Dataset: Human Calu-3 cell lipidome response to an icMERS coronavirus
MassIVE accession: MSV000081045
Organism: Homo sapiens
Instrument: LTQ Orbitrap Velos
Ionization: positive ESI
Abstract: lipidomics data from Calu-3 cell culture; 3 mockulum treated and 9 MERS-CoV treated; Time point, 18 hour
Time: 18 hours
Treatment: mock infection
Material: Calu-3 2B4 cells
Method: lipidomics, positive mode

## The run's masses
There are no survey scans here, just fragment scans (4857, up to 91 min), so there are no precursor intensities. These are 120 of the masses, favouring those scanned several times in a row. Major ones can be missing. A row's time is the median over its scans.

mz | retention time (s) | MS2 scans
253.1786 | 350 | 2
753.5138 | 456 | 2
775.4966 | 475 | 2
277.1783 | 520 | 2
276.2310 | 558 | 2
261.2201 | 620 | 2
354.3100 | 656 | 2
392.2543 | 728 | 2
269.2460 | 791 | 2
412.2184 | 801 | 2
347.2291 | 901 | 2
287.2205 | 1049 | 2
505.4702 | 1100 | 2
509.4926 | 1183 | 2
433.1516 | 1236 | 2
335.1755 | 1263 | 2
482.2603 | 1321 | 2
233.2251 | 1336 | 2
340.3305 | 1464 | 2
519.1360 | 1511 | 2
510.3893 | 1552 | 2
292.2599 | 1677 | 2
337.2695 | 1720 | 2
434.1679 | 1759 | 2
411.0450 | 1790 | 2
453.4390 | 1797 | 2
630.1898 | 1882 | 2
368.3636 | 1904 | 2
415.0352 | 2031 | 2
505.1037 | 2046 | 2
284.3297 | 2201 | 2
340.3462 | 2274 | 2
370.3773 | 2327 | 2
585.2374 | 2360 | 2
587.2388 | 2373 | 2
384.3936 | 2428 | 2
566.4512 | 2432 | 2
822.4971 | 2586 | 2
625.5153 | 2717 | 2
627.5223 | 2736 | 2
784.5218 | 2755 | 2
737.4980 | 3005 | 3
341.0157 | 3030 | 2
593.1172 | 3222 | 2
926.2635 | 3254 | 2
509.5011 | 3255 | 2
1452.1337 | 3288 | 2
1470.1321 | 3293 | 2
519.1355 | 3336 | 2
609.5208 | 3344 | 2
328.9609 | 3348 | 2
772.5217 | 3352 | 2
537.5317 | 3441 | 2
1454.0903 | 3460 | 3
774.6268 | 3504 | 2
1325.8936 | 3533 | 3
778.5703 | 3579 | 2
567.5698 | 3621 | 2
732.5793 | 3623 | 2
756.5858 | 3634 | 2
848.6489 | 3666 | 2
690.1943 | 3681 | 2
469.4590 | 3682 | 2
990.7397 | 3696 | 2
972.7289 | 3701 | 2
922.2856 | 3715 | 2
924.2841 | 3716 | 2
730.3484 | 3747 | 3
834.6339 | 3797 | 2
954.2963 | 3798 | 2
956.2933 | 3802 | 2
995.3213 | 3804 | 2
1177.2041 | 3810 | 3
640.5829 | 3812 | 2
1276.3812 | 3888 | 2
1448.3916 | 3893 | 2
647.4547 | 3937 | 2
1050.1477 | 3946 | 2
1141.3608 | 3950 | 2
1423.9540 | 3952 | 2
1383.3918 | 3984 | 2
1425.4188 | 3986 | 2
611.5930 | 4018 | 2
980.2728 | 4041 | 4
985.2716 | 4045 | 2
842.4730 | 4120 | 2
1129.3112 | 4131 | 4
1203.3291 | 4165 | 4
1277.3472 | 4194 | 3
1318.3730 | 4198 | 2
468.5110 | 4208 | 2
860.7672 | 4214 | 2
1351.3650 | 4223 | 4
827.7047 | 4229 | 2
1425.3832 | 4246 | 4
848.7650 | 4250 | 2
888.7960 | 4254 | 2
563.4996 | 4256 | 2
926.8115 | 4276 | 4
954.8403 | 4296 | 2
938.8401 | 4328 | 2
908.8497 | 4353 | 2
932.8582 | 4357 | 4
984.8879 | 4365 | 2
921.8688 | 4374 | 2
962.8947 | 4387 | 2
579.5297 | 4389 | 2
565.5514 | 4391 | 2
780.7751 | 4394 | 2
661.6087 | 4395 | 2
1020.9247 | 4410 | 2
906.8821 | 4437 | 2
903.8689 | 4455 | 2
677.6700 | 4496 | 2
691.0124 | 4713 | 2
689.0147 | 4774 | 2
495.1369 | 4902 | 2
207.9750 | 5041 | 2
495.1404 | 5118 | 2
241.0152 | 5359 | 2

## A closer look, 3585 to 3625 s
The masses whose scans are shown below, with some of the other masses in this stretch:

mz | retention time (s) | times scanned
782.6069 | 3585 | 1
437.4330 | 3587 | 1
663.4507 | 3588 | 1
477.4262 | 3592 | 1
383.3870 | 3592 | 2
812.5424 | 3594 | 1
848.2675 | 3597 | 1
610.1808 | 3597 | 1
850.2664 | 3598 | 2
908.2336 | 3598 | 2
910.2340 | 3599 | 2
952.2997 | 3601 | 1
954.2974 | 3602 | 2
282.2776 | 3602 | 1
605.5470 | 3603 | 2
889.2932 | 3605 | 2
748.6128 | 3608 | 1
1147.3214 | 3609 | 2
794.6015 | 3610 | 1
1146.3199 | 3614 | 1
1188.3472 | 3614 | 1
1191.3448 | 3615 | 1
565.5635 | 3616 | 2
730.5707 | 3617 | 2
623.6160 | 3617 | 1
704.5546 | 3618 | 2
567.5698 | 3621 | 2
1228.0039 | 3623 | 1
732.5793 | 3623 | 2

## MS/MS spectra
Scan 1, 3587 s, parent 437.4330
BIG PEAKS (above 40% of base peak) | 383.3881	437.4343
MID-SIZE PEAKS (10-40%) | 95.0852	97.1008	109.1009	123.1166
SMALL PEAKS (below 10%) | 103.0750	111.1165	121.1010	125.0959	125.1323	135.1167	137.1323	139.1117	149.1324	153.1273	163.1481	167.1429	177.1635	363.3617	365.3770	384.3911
Tentative composition C29H57O2+. This ion alone may not settle the call.
Fragment ions: m/z 95.0852 C7H11+; m/z 97.1008 C7H13+; m/z 103.0750 C5H11O2+; m/z 109.1009 C8H13+; m/z 111.1165 C8H15+; m/z 121.1010 C9H13+; m/z 123.1166 C9H15+; m/z 125.0959 C8H13O+; m/z 125.1323 C9H17+; m/z 135.1167 C10H15+; m/z 137.1323 C10H17+; m/z 139.1117 C9H15O+; m/z 149.1324 C11H17+; m/z 153.1273 C10H17O+; m/z 163.1481 C12H19+; m/z 167.1429 C11H19O+; m/z 363.3617 C25H47O+ (loss of C4H10O); m/z 365.3770 C25H49O+ (loss of C4H8O); m/z 383.3881 C25H51O2+ (loss of C4H6); m/z 437.4343 C29H57O2+ precursor

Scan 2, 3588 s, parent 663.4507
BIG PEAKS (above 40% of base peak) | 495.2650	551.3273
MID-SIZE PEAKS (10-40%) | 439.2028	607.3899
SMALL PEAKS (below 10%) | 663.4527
Likely Tris(2,4-di-tert-butylphenyl)phosphate, CC(C)(C)c1ccc(OP(=O)(Oc2ccc(C(C)(C)C)cc2C(C)(C)C)Oc2ccc(C(C)(C)C)cc2C(C)(C)C)c(C(C)(C)C)c1 or a close isomer (C42H63O4P, [M+H]+). Likely class: Organic phosphoric acids and derivatives.
Possible structures for C42H63O4P [M+H]+ (probability): Tris(2,4-di-tert-butylphenyl)phosphate, CC(C)(C)c1ccc(OP(=O)(Oc2ccc(C(C)(C)C)cc2C(C)(C)C)Oc2ccc(C(C)(C)C)cc2C(C)(C)C)c(C(C)(C)C)c1: 40%; tris(3,5-ditert-butylphenyl) phosphate, CC(C)(C)c1cc(OP(=O)(Oc2cc(C(C)(C)C)cc(C(C)(C)C)c2)Oc2cc(C(C)(C)C)cc(C(C)(C)C)c2)cc(C(C)(C)C)c1: 4%; something else: 56%
Fragment ions: m/z 439.2028 C26H32O4P+; m/z 495.2650 C30H40O4P+ (loss of C12H24); m/z 551.3273 C34H48O4P+ (loss of C8H16); m/z 607.3899 C38H56O4P+ (loss of C4H8); m/z 663.4527 C42H64O4P+ precursor

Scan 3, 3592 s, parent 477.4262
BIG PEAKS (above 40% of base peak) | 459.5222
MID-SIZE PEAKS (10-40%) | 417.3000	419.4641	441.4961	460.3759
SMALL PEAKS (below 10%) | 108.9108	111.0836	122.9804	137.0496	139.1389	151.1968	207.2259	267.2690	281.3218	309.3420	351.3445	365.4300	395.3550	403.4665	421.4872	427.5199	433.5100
Tentative composition C29H58NaO3+. This ion alone may not settle the call.

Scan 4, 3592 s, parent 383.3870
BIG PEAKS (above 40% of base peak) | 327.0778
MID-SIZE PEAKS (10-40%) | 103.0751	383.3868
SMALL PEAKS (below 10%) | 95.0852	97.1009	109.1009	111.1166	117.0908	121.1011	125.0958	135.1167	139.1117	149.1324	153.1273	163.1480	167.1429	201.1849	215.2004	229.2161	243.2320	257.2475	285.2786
Ion C25H51O2+, likely [M+H]+ of C25H50O2; structure open. Some main peaks are unassigned, so the spectrum may be mixed.

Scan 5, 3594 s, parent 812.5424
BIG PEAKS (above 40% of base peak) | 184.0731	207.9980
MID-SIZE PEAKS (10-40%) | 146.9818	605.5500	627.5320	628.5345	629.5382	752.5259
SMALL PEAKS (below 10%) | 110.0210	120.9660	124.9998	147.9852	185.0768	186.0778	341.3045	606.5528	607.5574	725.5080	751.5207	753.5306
Probably PS 38:4, C44H78NO10P, as [M+H]+.
Fragment ions: m/z 184.0731 C5H15NO4P+; m/z 605.5500 C39H73O4+; m/z 627.5320 C41H71O4+ (loss of C3H8NO6P)

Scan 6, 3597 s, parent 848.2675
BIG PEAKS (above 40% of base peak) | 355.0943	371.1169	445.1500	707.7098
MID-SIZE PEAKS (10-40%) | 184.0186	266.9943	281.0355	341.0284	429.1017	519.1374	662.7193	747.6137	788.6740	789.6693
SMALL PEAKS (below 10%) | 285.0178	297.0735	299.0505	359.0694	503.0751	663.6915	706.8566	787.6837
Reads as siloxane background ion. This scan alone may not settle the call.

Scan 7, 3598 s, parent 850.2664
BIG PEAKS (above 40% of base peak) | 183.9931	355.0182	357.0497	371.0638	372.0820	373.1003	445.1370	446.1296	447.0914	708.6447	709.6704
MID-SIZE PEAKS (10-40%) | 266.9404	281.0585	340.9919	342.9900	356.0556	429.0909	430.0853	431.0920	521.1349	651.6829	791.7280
Reads as siloxane background ion. This scan alone may not settle the call.

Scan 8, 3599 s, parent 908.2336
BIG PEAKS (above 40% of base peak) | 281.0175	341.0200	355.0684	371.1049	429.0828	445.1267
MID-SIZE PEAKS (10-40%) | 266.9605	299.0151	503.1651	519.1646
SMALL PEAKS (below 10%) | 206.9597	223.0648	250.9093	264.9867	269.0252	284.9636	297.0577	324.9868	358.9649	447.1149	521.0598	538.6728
Reads as siloxane background ion. This scan alone may not settle the call.

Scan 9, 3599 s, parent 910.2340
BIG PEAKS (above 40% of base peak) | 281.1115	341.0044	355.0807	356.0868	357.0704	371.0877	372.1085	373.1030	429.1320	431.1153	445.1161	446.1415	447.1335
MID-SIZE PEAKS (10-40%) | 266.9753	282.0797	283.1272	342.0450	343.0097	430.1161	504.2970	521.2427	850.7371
Reads as siloxane background ion. This scan alone may not settle the call.

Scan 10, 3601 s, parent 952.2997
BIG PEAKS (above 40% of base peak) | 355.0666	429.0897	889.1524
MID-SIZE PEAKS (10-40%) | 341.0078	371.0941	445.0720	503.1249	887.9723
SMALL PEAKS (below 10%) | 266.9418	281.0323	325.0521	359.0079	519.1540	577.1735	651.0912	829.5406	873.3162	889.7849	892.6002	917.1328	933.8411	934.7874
Reads as siloxane background ion. This scan alone may not settle the call.

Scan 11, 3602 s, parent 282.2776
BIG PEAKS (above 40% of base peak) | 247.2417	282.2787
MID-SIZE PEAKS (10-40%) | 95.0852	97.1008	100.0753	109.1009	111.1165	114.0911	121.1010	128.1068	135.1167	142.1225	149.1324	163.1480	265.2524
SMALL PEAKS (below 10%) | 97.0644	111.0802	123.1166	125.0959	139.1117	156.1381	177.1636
FA 18:1 amide, C18H35NO, [M+H]+ (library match). Double-bond position and branching are not determined. Belongs to fatty acid amide.
Fragment ions: m/z 95.0852 C7H11+ (loss of C11H25NO); m/z 97.0644 C6H9O+ (loss of C12H27N); m/z 97.1008 C7H13+ (loss of C11H23NO); m/z 100.0753 C5H10NO+ (loss of C13H26); m/z 109.1009 C8H13+ (loss of C10H23NO); m/z 111.0802 C7H11O+ (loss of C11H25N); m/z 111.1165 C8H15+ (loss of C10H21NO); m/z 114.0911 C6H12NO+ (loss of C12H24); m/z 121.1010 C9H13+; m/z 123.1166 C9H15+ (loss of C9H21NO); m/z 125.0959 C8H13O+ (loss of C10H23N); m/z 128.1068 C7H14NO+ (loss of C11H22); m/z 135.1167 C10H15+; m/z 139.1117 C9H15O+ (loss of C9H21N); m/z 142.1225 C8H16NO+ (loss of C10H20); m/z 149.1324 C11H17+; m/z 156.1381 C9H18NO+ (loss of C9H18); m/z 247.2417 C18H31+ (loss of H2O + NH3); m/z 265.2524 C18H33O+ (loss of NH3); m/z 282.2787 C18H36NO+ precursor

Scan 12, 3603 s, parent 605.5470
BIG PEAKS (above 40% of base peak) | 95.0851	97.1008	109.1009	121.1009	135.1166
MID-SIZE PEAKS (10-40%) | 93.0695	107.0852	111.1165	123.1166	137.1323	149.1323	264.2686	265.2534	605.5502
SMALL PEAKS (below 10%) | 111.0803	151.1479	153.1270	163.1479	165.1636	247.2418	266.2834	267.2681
Ion C39H73O4+, likely [M+H-H2O]+ of C39H74O5; structure open. Likely class: Glycerolipids.
Fragment ions: m/z 93.0695 C7H9+; m/z 95.0851 C7H11+; m/z 97.1008 C7H13+; m/z 107.0852 C8H11+; m/z 109.1009 C8H13+; m/z 111.0803 C7H11O+; m/z 111.1165 C8H15+; m/z 121.1009 C9H13+; m/z 123.1166 C9H15+; m/z 135.1166 C10H15+; m/z 137.1323 C10H17+; m/z 149.1323 C11H17+; m/z 151.1479 C11H19+; m/z 153.1270 C10H17O+; m/z 163.1479 C12H19+; m/z 165.1636 C12H21+; m/z 247.2418 C18H31+; m/z 265.2534 C18H33O+; m/z 605.5502 C39H73O4+ precursor

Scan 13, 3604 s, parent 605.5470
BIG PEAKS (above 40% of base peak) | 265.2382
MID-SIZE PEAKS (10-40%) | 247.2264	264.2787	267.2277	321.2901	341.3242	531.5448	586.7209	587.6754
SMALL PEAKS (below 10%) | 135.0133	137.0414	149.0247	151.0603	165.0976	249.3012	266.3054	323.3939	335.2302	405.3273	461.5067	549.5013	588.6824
Tentative composition C39H73O4+. This scan alone may not settle the call.

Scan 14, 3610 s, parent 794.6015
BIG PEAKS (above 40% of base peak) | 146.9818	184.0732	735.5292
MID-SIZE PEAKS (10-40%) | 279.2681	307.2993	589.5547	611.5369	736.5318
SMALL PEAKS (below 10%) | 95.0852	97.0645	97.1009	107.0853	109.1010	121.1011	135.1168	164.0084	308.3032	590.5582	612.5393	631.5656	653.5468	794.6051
A weak lead: PC O-36:2, C44H86NO7P, [M+Na]+.
Fragment ions: m/z 95.0852 C7H11+; m/z 109.1010 C8H13+; m/z 121.1011 C9H13+; m/z 135.1168 C10H15+; m/z 146.9818 C2H5NaO4P+; m/z 164.0084 C2H8NNaO4P+; m/z 279.2681 C19H35O+; m/z 307.2993 C21H39O+; m/z 735.5292 C41H77NaO7P+ (loss of C3H9N); m/z 794.6051 C44H86NNaO7P+ precursor

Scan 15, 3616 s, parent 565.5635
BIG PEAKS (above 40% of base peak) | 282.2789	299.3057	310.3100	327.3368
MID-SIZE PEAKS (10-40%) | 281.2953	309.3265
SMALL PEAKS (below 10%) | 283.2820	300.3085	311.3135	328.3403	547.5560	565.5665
Composition C36H73N2O2+; not identified further. Likely class: Fatty Acyls.
Fragment ions: m/z 281.2953 C18H37N2+; m/z 282.2789 C18H36NO+; m/z 299.3057 C18H39N2O+; m/z 309.3265 C20H41N2+; m/z 310.3100 C20H40NO+; m/z 327.3368 C20H43N2O+; m/z 565.5665 C36H73N2O2+ precursor

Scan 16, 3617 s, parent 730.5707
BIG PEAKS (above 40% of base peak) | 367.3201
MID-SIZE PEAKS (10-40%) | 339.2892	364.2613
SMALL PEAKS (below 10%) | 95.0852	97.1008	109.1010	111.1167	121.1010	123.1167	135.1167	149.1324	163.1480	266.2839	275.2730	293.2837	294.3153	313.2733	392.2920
Composition C41H81NO7P+; not identified further. Likely class: Glycerophospholipids.
Fragment ions: m/z 266.2839 C18H36N+; m/z 339.2892 C21H39O3+; m/z 364.2613 C18H39NO4P+; m/z 367.3201 C23H43O3+

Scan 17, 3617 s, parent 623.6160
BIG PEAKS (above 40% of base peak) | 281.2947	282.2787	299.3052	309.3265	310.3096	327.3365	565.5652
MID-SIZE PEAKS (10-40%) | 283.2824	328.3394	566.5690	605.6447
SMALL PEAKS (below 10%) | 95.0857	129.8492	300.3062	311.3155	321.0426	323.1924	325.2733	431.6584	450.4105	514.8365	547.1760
Tentative composition C38H79N4O2+. This scan alone may not settle the call.
Possible structures for C38H78N4O2 [M+H]+ (probability): CCCCCCCCCCCCCCCC(=O)NCCNCCNCCNC(=O)CCCCCCCCCCCCCCC: 27%; something else: 73%
Fragment ions: m/z 95.0857 C7H11+; m/z 281.2947 C18H37N2+; m/z 282.2787 C18H36NO+; m/z 299.3052 C18H39N2O+; m/z 309.3265 C20H41N2+; m/z 310.3096 C20H40NO+; m/z 327.3365 C20H43N2O+; m/z 565.5652 C36H73N2O2+ (loss of C2H6N2)

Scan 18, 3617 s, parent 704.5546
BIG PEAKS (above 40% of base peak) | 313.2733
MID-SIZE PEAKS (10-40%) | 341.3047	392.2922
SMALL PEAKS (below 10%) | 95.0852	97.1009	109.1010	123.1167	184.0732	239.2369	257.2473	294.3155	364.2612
PE O-34:1, C39H78NO7P, [M+H]+ (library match). Class: ether phosphatidylethanolamine.
Fragment ions: m/z 95.0852 C7H11+; m/z 97.1009 C7H13+; m/z 109.1010 C8H13+; m/z 123.1167 C9H15+; m/z 184.0732 C5H15NO4P+; m/z 239.2369 C16H31O+; m/z 257.2473 C16H33O2+; m/z 294.3155 C20H40N+; m/z 313.2733 C19H37O3+; m/z 341.3047 C21H41O3+; m/z 364.2612 C18H39NO4P+; m/z 392.2922 C20H43NO4P+

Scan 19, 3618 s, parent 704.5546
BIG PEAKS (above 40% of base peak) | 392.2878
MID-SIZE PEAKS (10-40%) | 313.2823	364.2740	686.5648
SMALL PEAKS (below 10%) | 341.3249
Composition C39H79NO7P+; not identified further. This scan alone may not settle the call.

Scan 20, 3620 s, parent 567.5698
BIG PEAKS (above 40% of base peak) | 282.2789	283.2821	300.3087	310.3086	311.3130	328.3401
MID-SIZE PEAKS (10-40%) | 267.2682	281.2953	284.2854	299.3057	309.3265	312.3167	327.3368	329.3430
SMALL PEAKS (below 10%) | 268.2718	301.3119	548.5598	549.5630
Composition C36H73N2O2+; not identified further. The selected precursor is its M+2 isotope peak.

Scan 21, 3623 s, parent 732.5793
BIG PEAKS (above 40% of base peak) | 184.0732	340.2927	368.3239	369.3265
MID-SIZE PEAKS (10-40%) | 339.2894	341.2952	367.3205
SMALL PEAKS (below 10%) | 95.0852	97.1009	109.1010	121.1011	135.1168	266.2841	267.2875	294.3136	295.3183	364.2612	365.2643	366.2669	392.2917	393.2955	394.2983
Small ions: 97.1009 C7H13+, 95.0852 C7H11+.

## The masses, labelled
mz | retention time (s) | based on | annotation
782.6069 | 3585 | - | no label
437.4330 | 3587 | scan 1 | tentatively C29H57O2+
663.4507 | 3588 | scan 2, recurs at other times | likely Tris(2,4-di-tert-butylphenyl)phosphate or an isomer, C42H63O4P [M+H]+, usually a lab contaminant (perhaps background, or a peak's tail)
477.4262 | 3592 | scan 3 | tentatively C29H58NaO3+
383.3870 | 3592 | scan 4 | probably C25H50O2 [M+H]+ (the spectrum may be mixed)
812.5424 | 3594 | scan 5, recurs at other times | likely PS 38:4, C44H78NO10P [M+H]+ (perhaps background, or a peak's tail)
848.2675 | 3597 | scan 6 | probably a siloxane background ion
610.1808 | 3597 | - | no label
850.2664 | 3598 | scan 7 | probably a siloxane background ion
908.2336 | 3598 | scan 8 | probably a siloxane background ion
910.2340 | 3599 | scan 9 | probably a siloxane background ion
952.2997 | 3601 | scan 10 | probably a siloxane background ion
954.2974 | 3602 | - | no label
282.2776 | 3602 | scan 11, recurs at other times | putatively FA 18:1 amide, C18H35NO [M+H]+, usually a lab contaminant (perhaps background, or a peak's tail)
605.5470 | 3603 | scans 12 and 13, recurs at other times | probably C39H74O5 [M+H-H2O]+ (perhaps background, or a peak's tail)
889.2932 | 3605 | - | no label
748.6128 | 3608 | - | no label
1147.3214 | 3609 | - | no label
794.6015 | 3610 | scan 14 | tentatively PC O-36:2, C44H86NO7P [M+Na]+
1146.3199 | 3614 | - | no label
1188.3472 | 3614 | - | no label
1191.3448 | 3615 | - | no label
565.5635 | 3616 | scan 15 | C36H73N2O2+
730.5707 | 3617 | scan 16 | C41H81NO7P+
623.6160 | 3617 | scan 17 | tentatively C38H79N4O2+
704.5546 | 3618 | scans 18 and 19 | putatively PE O-34:1, C39H78NO7P [M+H]+
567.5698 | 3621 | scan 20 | perhaps an isotope peak of C36H73N2O2+
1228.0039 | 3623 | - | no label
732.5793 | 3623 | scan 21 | no label